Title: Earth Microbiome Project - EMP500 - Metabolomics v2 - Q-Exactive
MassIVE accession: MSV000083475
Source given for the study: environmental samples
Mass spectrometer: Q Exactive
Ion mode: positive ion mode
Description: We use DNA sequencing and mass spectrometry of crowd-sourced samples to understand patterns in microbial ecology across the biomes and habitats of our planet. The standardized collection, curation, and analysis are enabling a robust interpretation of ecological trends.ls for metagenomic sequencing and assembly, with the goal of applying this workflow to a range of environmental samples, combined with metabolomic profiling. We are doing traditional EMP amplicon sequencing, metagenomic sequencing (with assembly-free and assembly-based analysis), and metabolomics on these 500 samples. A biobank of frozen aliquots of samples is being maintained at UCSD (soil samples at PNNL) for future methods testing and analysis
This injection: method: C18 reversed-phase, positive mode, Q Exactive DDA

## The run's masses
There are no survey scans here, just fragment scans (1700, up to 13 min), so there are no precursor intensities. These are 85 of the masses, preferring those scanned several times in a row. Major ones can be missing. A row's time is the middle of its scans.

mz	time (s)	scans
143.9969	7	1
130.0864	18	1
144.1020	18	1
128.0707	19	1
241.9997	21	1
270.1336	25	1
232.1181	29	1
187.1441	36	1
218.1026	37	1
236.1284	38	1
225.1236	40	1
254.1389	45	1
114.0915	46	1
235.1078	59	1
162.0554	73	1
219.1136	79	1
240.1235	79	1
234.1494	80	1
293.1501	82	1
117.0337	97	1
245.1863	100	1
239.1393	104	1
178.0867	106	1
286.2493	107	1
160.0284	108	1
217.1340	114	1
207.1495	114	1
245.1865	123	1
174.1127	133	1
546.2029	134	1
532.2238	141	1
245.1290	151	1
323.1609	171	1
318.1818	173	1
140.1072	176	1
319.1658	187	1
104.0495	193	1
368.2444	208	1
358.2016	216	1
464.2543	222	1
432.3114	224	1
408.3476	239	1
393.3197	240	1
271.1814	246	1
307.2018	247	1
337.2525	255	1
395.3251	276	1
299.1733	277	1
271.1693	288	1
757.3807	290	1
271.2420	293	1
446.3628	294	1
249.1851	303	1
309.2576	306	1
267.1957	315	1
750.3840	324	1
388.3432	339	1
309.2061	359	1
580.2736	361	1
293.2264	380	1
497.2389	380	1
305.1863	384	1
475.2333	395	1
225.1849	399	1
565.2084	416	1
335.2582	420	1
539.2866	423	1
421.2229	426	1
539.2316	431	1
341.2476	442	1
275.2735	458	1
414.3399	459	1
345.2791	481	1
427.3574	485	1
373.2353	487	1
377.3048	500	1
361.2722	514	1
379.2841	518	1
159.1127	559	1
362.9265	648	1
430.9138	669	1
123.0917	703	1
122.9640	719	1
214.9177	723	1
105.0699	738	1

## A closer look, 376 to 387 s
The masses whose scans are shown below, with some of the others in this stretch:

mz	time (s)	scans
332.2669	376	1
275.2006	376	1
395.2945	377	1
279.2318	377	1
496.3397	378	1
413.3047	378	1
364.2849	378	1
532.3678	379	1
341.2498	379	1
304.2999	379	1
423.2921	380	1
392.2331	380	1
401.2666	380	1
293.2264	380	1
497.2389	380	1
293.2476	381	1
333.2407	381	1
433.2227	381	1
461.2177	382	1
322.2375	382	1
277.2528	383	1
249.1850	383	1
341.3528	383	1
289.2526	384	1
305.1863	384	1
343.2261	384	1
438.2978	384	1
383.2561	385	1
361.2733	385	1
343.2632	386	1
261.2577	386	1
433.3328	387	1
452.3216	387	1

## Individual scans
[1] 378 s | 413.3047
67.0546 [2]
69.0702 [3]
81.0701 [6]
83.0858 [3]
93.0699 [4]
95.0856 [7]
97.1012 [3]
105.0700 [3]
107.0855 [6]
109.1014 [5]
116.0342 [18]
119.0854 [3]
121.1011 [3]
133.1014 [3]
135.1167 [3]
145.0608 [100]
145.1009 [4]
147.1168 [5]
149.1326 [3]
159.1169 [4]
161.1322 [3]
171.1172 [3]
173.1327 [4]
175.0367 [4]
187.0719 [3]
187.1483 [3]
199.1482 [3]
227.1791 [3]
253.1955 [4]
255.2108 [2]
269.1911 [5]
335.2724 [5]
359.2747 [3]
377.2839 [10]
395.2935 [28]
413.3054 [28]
Composition C27H41O3+; not identified further. This scan alone may not settle the call. Much of the strong signal is not assigned to this ion.

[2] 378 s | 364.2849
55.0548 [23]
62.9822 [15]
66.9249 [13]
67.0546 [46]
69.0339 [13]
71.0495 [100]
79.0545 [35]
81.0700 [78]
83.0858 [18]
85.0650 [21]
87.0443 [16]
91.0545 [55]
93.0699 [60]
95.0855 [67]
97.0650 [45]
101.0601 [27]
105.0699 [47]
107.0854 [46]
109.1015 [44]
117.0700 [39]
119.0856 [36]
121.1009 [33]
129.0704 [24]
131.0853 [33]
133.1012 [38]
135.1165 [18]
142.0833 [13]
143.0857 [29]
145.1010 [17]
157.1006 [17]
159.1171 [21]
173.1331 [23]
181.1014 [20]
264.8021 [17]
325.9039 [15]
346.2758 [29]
Likely formula C22H34O3 ([M+NH4]+, ion C22H38NO3+). Estimated probability 0.81.
Annotated peaks:
  m/z 181.1014 C14H13+
  m/z 173.1331 C13H17+
  m/z 159.1171 C12H15+
  m/z 157.1006 C12H13+
  m/z 145.1010 C11H13+
  m/z 143.0857 C11H11+
  m/z 135.1165 C10H15+
  m/z 133.1012 C10H13+
  m/z 131.0853 C10H11+
  m/z 129.0704 C10H9+
  m/z 119.0856 C9H11+
  m/z 117.0700 C9H9+
  m/z 109.1015 C8H13+
  m/z 107.0854 C8H11+
  m/z 105.0699 C8H9+
  m/z 101.0601 C5H9O2+
  m/z 97.0650 C6H9O+
  m/z 95.0855 C7H11+
  m/z 93.0699 C7H9+
  m/z 91.0545 C7H7+
  m/z 87.0443 C4H7O2+
  m/z 85.0650 C5H9O+
  m/z 83.0858 C6H11+
  m/z 81.0700 C6H9+
  m/z 79.0545 C6H7+
  m/z 71.0495 C4H7O+
  m/z 69.0339 C4H5O+
  m/z 67.0546 C5H7+
  m/z 55.0548 C4H7+

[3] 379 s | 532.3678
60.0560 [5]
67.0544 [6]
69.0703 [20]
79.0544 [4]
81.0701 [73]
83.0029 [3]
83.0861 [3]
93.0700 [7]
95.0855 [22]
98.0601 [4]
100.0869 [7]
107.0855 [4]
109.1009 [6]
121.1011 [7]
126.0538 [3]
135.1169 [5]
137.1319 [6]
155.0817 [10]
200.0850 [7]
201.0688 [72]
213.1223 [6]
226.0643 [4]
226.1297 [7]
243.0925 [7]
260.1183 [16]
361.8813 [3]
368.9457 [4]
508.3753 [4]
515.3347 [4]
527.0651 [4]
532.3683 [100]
Likely formula C29H49N5O2S ([M+H]+, ion C29H50N5O2S+). Estimated probability 0.80.
Structure candidates for C29H49N5O2S [M+H]+, most likely first:
  CC(C)=CCCC(C)=CCCC(C)=CCCC(C)=CCSCC1NC(=O)C(CCCN=C(N)N)NC1=O (in silico): 0.10
  none of these: 0.90
Annotated peaks:
  m/z 532.3683 precursor
  m/z 243.0925 C17H11N2+
  m/z 226.1297 C9H16N5O2+
  m/z 201.0688 C8H13N2O2S+
  m/z 200.0850 C8H14N3OS+
  m/z 155.0817 C7H11N2O2+
  m/z 137.1319 C10H17+
  m/z 135.1169 C10H15+
  m/z 109.1009 C8H13+
  m/z 107.0855 C8H11+
  m/z 100.0869 C4H10N3+
  m/z 98.0601 C5H8NO+
  m/z 95.0855 C7H11+
  m/z 93.0700 C7H9+
  m/z 83.0861 C6H11+
  m/z 81.0701 C6H9+
  m/z 79.0544 C6H7+
  m/z 69.0703 C5H9+
  m/z 67.0544 C5H7+

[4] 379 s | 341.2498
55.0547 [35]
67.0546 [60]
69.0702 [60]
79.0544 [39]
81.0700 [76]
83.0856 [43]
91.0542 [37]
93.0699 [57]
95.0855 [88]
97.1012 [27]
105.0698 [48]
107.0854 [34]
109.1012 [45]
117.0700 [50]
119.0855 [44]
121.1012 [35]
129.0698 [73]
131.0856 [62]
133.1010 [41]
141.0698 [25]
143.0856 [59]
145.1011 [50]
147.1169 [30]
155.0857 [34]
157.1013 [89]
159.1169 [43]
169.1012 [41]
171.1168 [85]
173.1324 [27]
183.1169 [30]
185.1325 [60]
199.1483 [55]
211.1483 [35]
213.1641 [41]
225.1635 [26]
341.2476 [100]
Ion C20H34FO3+; neutral C20H33FO3, RDBE 4; structure open.
Annotated peaks:
  m/z 341.2476 precursor
  m/z 225.1635 C17H21+
  m/z 213.1641 C13H22FO+
  m/z 185.1325 C14H17+
  m/z 183.1169 C14H15+
  m/z 173.1324 C13H17+
  m/z 171.1168 C13H15+
  m/z 169.1012 C13H13+
  m/z 159.1169 C12H15+
  m/z 157.1013 C12H13+
  m/z 155.0857 C12H11+
  m/z 147.1169 C11H15+
  m/z 145.1011 C11H13+
  m/z 143.0856 C11H11+
  m/z 141.0698 C11H9+
  m/z 133.1010 C10H13+
  m/z 131.0856 C10H11+
  m/z 129.0698 C10H9+
  m/z 119.0855 C9H11+
  m/z 117.0700 C9H9+
  m/z 109.1012 C8H13+
  m/z 107.0854 C8H11+
  m/z 105.0698 C8H9+
  m/z 97.1012 C7H13+
  m/z 95.0855 C7H11+
  m/z 93.0699 C7H9+
  m/z 91.0542 C7H7+
  m/z 83.0856 C6H11+
  m/z 81.0700 C6H9+
  m/z 79.0544 C6H7+
  m/z 69.0702 C5H9+
  m/z 67.0546 C5H7+
  m/z 55.0547 C4H7+

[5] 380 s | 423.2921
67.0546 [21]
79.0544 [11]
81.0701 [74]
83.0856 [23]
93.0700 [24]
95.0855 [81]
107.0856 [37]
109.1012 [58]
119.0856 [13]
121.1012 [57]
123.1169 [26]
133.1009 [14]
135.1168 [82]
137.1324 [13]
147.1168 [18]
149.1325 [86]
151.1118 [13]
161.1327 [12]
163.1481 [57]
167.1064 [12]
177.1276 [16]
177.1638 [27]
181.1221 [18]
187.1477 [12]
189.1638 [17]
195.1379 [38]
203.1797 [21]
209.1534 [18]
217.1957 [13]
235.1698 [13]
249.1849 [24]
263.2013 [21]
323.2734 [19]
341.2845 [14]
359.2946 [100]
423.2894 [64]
Small ions: 163.1481 C12H19+, 161.1327 C12H17+, 151.1118 C10H15O+, 149.1325 C11H17+, 147.1168 C11H15+, 137.1324 C10H17+, 135.1168 C10H15+, 133.1009 C10H13+, 123.1169 C9H15+, 119.0856 C9H11+, 109.1012 C8H13+, 107.0856 C8H11+, 95.0855 C7H11+, 93.0700 C7H9+, 83.0856 C6H11+, 81.0701 C6H9+, 79.0544 C6H7+, 67.0546 C5H7+. Ranked ion formulas (unconfirmed): C25H43O3S+ 0.19.

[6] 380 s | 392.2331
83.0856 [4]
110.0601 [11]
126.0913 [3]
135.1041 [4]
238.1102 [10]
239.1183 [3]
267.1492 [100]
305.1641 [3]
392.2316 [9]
Ion formula probably C24H30N3O2+. Estimated probability 0.52.
Structure candidates for C24H29N3O2 [M+H]+, most likely first:
  O=C(NC1CCCCC1)N1CC2CC(C1)c1c(-c3ccccc3)ccc(=O)n1C2: 0.10
  none of these: 0.90
Annotated peaks:
  m/z 392.2316 precursor
  m/z 267.1492 C17H19N2O+
  m/z 238.1102 C15H14N2O+•
  m/z 110.0601 C6H8NO+

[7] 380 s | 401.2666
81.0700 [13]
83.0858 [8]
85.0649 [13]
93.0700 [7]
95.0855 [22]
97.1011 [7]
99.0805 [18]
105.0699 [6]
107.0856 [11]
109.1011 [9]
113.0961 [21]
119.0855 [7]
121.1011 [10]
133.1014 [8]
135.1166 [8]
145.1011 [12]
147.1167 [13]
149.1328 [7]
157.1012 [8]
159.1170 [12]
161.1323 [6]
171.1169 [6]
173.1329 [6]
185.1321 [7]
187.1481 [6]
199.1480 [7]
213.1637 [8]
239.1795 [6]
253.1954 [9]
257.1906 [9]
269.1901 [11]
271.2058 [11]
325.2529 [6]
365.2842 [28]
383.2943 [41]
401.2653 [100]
Ion formula probably C23H38NaO4+. This ion alone may not settle the call. Estimated probability 0.87.
Annotated peaks:
  m/z 401.2653 precursor
  m/z 325.2529 C23H33O+
  m/z 271.2058 C19H27O+
  m/z 257.1906 C18H25O+
  m/z 213.1637 C16H21+
  m/z 199.1480 C15H19+
  m/z 187.1481 C14H19+
  m/z 185.1321 C14H17+
  m/z 173.1329 C13H17+
  m/z 171.1169 C13H15+
  m/z 161.1323 C12H17+
  m/z 159.1170 C12H15+
  m/z 157.1012 C12H13+
  m/z 149.1328 C11H17+
  m/z 147.1167 C11H15+
  m/z 145.1011 C11H13+
  m/z 135.1166 C10H15+
  m/z 133.1014 C10H13+
  m/z 119.0855 C9H11+
  m/z 113.0961 C7H13O+
  m/z 109.1011 C8H13+
  m/z 107.0856 C8H11+
  m/z 105.0699 C8H9+
  m/z 99.0805 C6H11O+
  m/z 97.1011 C7H13+
  m/z 95.0855 C7H11+
  m/z 93.0700 C7H9+
  m/z 85.0649 C5H9O+
  m/z 83.0858 C6H11+
  m/z 81.0700 C6H9+

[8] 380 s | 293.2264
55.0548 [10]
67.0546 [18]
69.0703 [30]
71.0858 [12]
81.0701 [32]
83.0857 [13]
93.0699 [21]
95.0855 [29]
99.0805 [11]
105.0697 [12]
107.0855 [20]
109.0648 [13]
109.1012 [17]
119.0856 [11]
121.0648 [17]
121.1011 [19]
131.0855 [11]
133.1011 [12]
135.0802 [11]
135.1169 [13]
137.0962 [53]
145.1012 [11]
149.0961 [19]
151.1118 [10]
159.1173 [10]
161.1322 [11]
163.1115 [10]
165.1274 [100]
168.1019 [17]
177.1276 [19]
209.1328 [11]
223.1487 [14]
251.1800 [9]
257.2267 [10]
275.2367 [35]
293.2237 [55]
Small ions: 161.1322 C12H17+, 159.1173 C12H15+, 145.1012 C11H13+, 135.1169 C10H15+, 133.1011 C10H13+, 131.0855 C10H11+, 119.0856 C9H11+, 109.1012 C8H13+, 107.0855 C8H11+, 105.0697 C8H9+, 95.0855 C7H11+, 93.0699 C7H9+, 83.0857 C6H11+, 81.0701 C6H9+, 71.0858 C5H11+, 69.0703 C5H9+, 67.0546 C5H7+.

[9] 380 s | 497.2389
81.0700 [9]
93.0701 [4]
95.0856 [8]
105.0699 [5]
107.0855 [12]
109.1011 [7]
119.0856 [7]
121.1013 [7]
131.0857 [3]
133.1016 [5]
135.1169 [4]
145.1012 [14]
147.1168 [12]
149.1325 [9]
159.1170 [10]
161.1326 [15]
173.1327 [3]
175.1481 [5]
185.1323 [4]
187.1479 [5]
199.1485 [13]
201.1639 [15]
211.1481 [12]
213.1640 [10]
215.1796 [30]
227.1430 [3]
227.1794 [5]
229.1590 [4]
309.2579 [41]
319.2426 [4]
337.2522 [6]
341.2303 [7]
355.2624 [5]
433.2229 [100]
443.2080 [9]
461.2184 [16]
Losses from the precursor: 2 H2O to 461.2184, CH2O2 + H2O to 433.2229. Ranked ion formulas (unconfirmed): C25H37O10+ 0.85; C26H41O5S2+ 0.08. Assuming C25H37O10+: assigned product ions: 461.2184 C25H33O8+, 443.2080 C25H31O7+, 433.2229 C24H33O7+, 227.1794 C17H23+, 215.1796 C16H23+, 213.1640 C16H21+, 211.1481 C16H19+, 201.1639 C15H21+, 199.1485 C15H19+, 187.1479 C14H19+, 175.1481 C13H19+, 161.1326 C12H17+, 159.1170 C12H15+, 149.1325 C11H17+, 147.1168 C11H15+, 145.1012 C11H13+, 133.1016 C10H13+, 119.0856 C9H11+, 109.1011 C8H13+, 107.0855 C8H11+, 105.0699 C8H9+, 95.0856 C7H11+, 81.0700 C6H9+.

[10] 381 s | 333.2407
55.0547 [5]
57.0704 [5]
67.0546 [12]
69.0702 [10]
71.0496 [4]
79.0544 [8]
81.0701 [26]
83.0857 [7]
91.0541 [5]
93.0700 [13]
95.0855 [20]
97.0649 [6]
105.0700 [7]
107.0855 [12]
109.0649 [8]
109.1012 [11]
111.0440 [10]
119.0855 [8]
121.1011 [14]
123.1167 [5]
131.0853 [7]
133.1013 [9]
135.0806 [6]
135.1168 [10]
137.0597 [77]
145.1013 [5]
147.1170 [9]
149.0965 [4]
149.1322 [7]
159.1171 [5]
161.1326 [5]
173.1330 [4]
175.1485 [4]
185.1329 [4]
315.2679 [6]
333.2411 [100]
Composition C19H34NaO3+; not identified further. This ion alone may not settle the call. Estimated probability 0.94.
Annotated peaks:
  m/z 333.2411 precursor
  m/z 175.1485 C13H19+
  m/z 173.1330 C13H17+
  m/z 161.1326 C12H17+
  m/z 159.1171 C12H15+
  m/z 149.1322 C11H17+
  m/z 149.0965 C10H13O+
  m/z 147.1170 C11H15+
  m/z 145.1013 C11H13+
  m/z 137.0597 C8H9O2+
  m/z 135.1168 C10H15+
  m/z 135.0806 C9H11O+
  m/z 133.1013 C10H13+
  m/z 131.0853 C10H11+
  m/z 123.1167 C9H15+
  m/z 119.0855 C9H11+
  m/z 111.0440 C6H7O2+
  m/z 109.1012 C8H13+
  m/z 109.0649 C7H9O+
  m/z 107.0855 C8H11+
  m/z 105.0700 C8H9+
  m/z 97.0649 C6H9O+
  m/z 95.0855 C7H11+
  m/z 93.0700 C7H9+
  m/z 91.0541 C7H7+
  m/z 83.0857 C6H11+
  m/z 81.0701 C6H9+
  m/z 79.0544 C6H7+
  m/z 71.0496 C4H7O+
  m/z 69.0702 C5H9+
  m/z 67.0546 C5H7+
  m/z 57.0704 C4H9+
  m/z 55.0547 C4H7+

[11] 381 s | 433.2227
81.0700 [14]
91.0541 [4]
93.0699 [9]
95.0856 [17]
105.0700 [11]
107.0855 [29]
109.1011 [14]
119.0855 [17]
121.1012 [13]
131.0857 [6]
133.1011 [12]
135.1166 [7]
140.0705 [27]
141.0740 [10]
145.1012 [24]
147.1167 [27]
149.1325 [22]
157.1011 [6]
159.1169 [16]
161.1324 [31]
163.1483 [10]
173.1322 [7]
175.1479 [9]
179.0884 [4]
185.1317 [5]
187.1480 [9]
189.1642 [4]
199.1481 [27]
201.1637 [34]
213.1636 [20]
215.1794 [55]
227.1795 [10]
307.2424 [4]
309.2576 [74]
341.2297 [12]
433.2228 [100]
Ranked ion formulas (unconfirmed): C24H33O7+ 0.78. The first would be C24H32O7 as [M+H]+. Assuming C24H33O7+: assigned product ions: 227.1795 C17H23+, 215.1794 C16H23+, 213.1636 C16H21+, 201.1637 C15H21+, 199.1481 C15H19+, 189.1642 C14H21+, 187.1480 C14H19+, 185.1317 C14H17+, 175.1479 C13H19+, 173.1322 C13H17+, 163.1483 C12H19+, 161.1324 C12H17+, 159.1169 C12H15+, 157.1011 C12H13+, 149.1325 C11H17+, 147.1167 C11H15+, 145.1012 C11H13+, 135.1166 C10H15+, 133.1011 C10H13+, 131.0857 C10H11+, 119.0855 C9H11+, 109.1011 C8H13+, 107.0855 C8H11+, 105.0700 C8H9+, 95.0856 C7H11+, 93.0699 C7H9+, 91.0541 C7H7+, 81.0700 C6H9+.

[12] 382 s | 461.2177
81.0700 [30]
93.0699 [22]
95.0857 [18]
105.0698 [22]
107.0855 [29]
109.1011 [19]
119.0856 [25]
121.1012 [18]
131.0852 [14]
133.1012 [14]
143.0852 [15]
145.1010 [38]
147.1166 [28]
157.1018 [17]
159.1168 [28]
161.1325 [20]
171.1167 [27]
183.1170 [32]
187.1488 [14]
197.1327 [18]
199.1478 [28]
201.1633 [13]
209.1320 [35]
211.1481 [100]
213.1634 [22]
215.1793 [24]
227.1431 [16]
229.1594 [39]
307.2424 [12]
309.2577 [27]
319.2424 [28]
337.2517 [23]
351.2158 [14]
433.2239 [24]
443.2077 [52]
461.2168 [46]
Ion formula probably C25H33O8+. Estimated probability 0.80.
Annotated peaks:
  m/z 461.2168 precursor
  m/z 443.2077 C25H31O7+
  m/z 229.1594 C16H21O+
  m/z 227.1431 C16H19O+
  m/z 215.1793 C16H23+
  m/z 213.1634 C16H21+
  m/z 211.1481 C16H19+
  m/z 209.1320 C16H17+
  m/z 201.1633 C15H21+
  m/z 199.1478 C15H19+
  m/z 197.1327 C15H17+
  m/z 187.1488 C14H19+
  m/z 183.1170 C14H15+
  m/z 171.1167 C13H15+
  m/z 161.1325 C12H17+
  m/z 159.1168 C12H15+
  m/z 157.1018 C12H13+
  m/z 147.1166 C11H15+
  m/z 145.1010 C11H13+
  m/z 143.0852 C11H11+
  m/z 133.1012 C10H13+
  m/z 131.0852 C10H11+
  m/z 119.0856 C9H11+
  m/z 109.1011 C8H13+
  m/z 107.0855 C8H11+
  m/z 105.0698 C8H9+
  m/z 95.0857 C7H11+
  m/z 93.0699 C7H9+
  m/z 81.0700 C6H9+

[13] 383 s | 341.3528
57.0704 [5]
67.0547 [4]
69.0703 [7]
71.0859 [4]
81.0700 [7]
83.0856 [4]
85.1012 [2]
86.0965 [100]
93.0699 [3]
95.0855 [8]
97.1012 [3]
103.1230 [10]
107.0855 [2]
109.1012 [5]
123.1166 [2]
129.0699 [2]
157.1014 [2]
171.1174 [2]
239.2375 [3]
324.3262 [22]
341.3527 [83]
Likely formula C21H44N2O ([M+H]+, ion C21H45N2O+). Estimated probability 0.95.
Structure candidates for C21H44N2O [M+H]+, most likely first:
  N-(5-aminopentyl)hexadecanamide, CCCCCCCCCCCCCCCC(=O)NCCCCCN (in silico): 0.11
  none of these: 0.89
Annotated peaks:
  m/z 341.3527 precursor
  m/z 324.3262 C21H42NO+
  m/z 109.1012 C8H13+
  m/z 103.1230 C5H15N2+
  m/z 95.0855 C7H11+
  m/z 86.0965 C5H12N+
  m/z 83.0856 C6H11+
  m/z 81.0700 C6H9+
  m/z 69.0703 C5H9+
  m/z 67.0547 C5H7+
  m/z 57.0704 C4H9+

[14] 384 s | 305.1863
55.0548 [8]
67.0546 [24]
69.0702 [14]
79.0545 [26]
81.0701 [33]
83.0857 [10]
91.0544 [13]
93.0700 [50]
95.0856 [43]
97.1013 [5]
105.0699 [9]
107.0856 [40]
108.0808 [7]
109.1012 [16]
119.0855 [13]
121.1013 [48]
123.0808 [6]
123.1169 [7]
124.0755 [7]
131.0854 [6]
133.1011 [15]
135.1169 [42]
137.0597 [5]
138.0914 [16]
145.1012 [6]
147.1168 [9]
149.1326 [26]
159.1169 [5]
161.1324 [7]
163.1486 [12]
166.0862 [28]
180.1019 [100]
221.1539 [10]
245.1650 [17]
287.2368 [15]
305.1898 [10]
Losses from the precursor: C2H4O2 to 245.1650. Ranked ion formulas (unconfirmed): C17H25N2O3+ 0.73. The first would be C17H24N2O3 as [M+H]+. Assuming C17H25N2O3+: peaks explained: 245.1650 C15H21N2O+, 221.1539 C14H21O2+, 180.1019 C10H14NO2+, 166.0862 C9H12NO2+, 163.1486 C12H19+, 161.1324 C12H17+, 159.1169 C12H15+, 149.1326 C11H17+, 147.1168 C11H15+, 145.1012 C11H13+, 138.0914 C8H12NO+, 137.0597 C8H9O2+, 135.1169 C10H15+, 133.1011 C10H13+, 131.0854 C10H11+, 124.0755 C7H10NO+, 123.1169 C9H15+, 123.0808 C8H11O+, 119.0855 C9H11+, 109.1012 C8H13+, 108.0808 C7H10N+, 107.0856 C8H11+, 105.0699 C8H9+, 97.1013 C7H13+, 95.0856 C7H11+, 93.0700 C7H9+, 91.0544 C7H7+, 83.0857 C6H11+, 81.0701 C6H9+, 79.0545 C6H7+, 69.0702 C5H9+, 67.0546 C5H7+, 55.0548 C4H7+.

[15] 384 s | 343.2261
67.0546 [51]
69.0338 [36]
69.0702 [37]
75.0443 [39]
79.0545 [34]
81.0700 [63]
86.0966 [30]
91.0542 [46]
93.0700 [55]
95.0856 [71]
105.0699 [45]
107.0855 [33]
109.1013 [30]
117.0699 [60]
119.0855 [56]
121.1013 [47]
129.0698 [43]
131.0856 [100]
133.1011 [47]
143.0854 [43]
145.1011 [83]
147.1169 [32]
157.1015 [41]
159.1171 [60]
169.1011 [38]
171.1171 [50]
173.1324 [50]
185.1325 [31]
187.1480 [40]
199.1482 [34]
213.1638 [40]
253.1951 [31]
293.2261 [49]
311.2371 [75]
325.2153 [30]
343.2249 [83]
Losses from the precursor: H2O to 325.2153. Small ions: 173.1324 C13H17+, 171.1171 C13H15+, 169.1011 C13H13+, 159.1171 C12H15+, 157.1015 C12H13+, 147.1169 C11H15+, 145.1011 C11H13+, 143.0854 C11H11+, 133.1011 C10H13+, 131.0856 C10H11+, 129.0698 C10H9+, 119.0855 C9H11+, 117.0699 C9H9+, 109.1013 C8H13+, 107.0855 C8H11+, 105.0699 C8H9+, 95.0856 C7H11+, 93.0700 C7H9+, 91.0542 C7H7+, 86.0966 C5H12N+, 81.0700 C6H9+, 79.0545 C6H7+, 75.0443 C3H7O2+, 69.0702 C5H9+, 69.0338 C4H5O+, 67.0546 C5H7+.

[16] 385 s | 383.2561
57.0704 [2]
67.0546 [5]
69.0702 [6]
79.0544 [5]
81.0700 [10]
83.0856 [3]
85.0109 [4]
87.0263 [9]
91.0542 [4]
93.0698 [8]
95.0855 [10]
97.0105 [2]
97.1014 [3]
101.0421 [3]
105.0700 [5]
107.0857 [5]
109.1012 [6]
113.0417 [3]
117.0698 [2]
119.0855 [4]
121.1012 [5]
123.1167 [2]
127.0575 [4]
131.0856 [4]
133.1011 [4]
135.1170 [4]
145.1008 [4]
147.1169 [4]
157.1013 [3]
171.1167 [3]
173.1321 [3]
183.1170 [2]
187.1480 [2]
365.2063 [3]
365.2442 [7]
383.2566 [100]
Ion formula probably C23H36NaO3+. Estimated probability 0.66.
Structure candidates for C23H36O3 [M+Na]+, most likely first:
  Drostanolone propionate, CCC(=O)OC1CCC2C3CCC4CC(=O)C(C)CC4(C)C3CCC12C: 0.12
  none of these: 0.88
Annotated peaks:
  m/z 383.2566 precursor
  m/z 365.2442 C23H34NaO2+
  m/z 187.1480 C14H19+
  m/z 183.1170 C14H15+
  m/z 173.1321 C13H17+
  m/z 171.1167 C13H15+
  m/z 157.1013 C12H13+
  m/z 147.1169 C11H15+
  m/z 145.1008 C11H13+
  m/z 135.1170 C10H15+
  m/z 133.1011 C10H13+
  m/z 131.0856 C10H11+
  m/z 123.1167 C9H15+
  m/z 119.0855 C9H11+
  m/z 117.0698 C9H9+
  m/z 109.1012 C8H13+
  m/z 107.0857 C8H11+
  m/z 105.0700 C8H9+
  m/z 97.1014 C7H13+
  m/z 95.0855 C7H11+
  m/z 93.0698 C7H9+
  m/z 91.0542 C7H7+
  m/z 83.0856 C6H11+
  m/z 81.0700 C6H9+
  m/z 79.0544 C6H7+
  m/z 69.0702 C5H9+
  m/z 67.0546 C5H7+
  m/z 57.0704 C4H9+

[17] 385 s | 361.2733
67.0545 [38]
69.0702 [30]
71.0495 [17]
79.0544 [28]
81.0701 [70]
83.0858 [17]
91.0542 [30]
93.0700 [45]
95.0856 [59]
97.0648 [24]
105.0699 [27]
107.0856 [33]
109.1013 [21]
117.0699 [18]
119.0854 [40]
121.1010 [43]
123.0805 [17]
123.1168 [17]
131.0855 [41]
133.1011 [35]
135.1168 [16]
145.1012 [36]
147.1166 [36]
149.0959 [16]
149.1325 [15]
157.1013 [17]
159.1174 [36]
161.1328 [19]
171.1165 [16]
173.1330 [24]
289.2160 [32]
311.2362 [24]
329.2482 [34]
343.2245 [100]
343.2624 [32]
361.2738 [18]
Composition C23H37O3+; not identified further. Estimated probability 1.00.
Annotated peaks:
  m/z 361.2738 precursor
  m/z 343.2624 C23H35O2+
  m/z 329.2482 C22H33O2+
  m/z 311.2362 C22H31O+
  m/z 289.2160 C19H29O2+
  m/z 173.1330 C13H17+
  m/z 171.1165 C13H15+
  m/z 161.1328 C12H17+
  m/z 159.1174 C12H15+
  m/z 157.1013 C12H13+
  m/z 149.1325 C11H17+
  m/z 149.0959 C10H13O+
  m/z 147.1166 C11H15+
  m/z 145.1012 C11H13+
  m/z 135.1168 C10H15+
  m/z 133.1011 C10H13+
  m/z 131.0855 C10H11+
  m/z 123.1168 C9H15+
  m/z 123.0805 C8H11O+
  m/z 119.0854 C9H11+
  m/z 117.0699 C9H9+
  m/z 109.1013 C8H13+
  m/z 107.0856 C8H11+
  m/z 105.0699 C8H9+
  m/z 97.0648 C6H9O+
  m/z 95.0856 C7H11+
  m/z 93.0700 C7H9+
  m/z 91.0542 C7H7+
  m/z 83.0858 C6H11+
  m/z 81.0701 C6H9+
  m/z 79.0544 C6H7+
  m/z 71.0495 C4H7O+
  m/z 69.0702 C5H9+
  m/z 67.0545 C5H7+

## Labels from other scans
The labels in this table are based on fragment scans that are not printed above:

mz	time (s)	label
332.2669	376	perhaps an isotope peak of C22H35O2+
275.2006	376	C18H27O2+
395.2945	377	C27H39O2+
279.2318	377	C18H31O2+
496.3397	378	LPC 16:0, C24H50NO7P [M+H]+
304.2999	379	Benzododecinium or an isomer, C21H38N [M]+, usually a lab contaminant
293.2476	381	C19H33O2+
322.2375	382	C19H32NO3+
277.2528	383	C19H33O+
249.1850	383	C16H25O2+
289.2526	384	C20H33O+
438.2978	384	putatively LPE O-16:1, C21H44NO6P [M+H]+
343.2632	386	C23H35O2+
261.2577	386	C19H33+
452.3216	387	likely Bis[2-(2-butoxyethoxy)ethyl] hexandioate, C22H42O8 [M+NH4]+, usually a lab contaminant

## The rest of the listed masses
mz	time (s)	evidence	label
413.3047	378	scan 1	probably C27H41O3+ (the spectrum may be mixed)
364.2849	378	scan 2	probably C22H34O3 [M+NH4]+
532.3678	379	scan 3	probably C29H49N5O2S [M+H]+
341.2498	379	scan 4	C20H34FO3+
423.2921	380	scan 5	not assigned
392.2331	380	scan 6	tentatively C24H30N3O2+
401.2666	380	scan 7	tentatively C23H38NaO4+
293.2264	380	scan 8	not assigned
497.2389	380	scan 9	not assigned
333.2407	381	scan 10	probably C19H34NaO3+
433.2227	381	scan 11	not assigned
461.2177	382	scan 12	tentatively C25H33O8+
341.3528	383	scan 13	probably C21H44N2O [M+H]+
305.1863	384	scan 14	not assigned
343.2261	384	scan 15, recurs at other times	not assigned (perhaps background, or a peak's tail)
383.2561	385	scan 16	tentatively C23H36NaO3+
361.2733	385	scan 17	C23H37O3+
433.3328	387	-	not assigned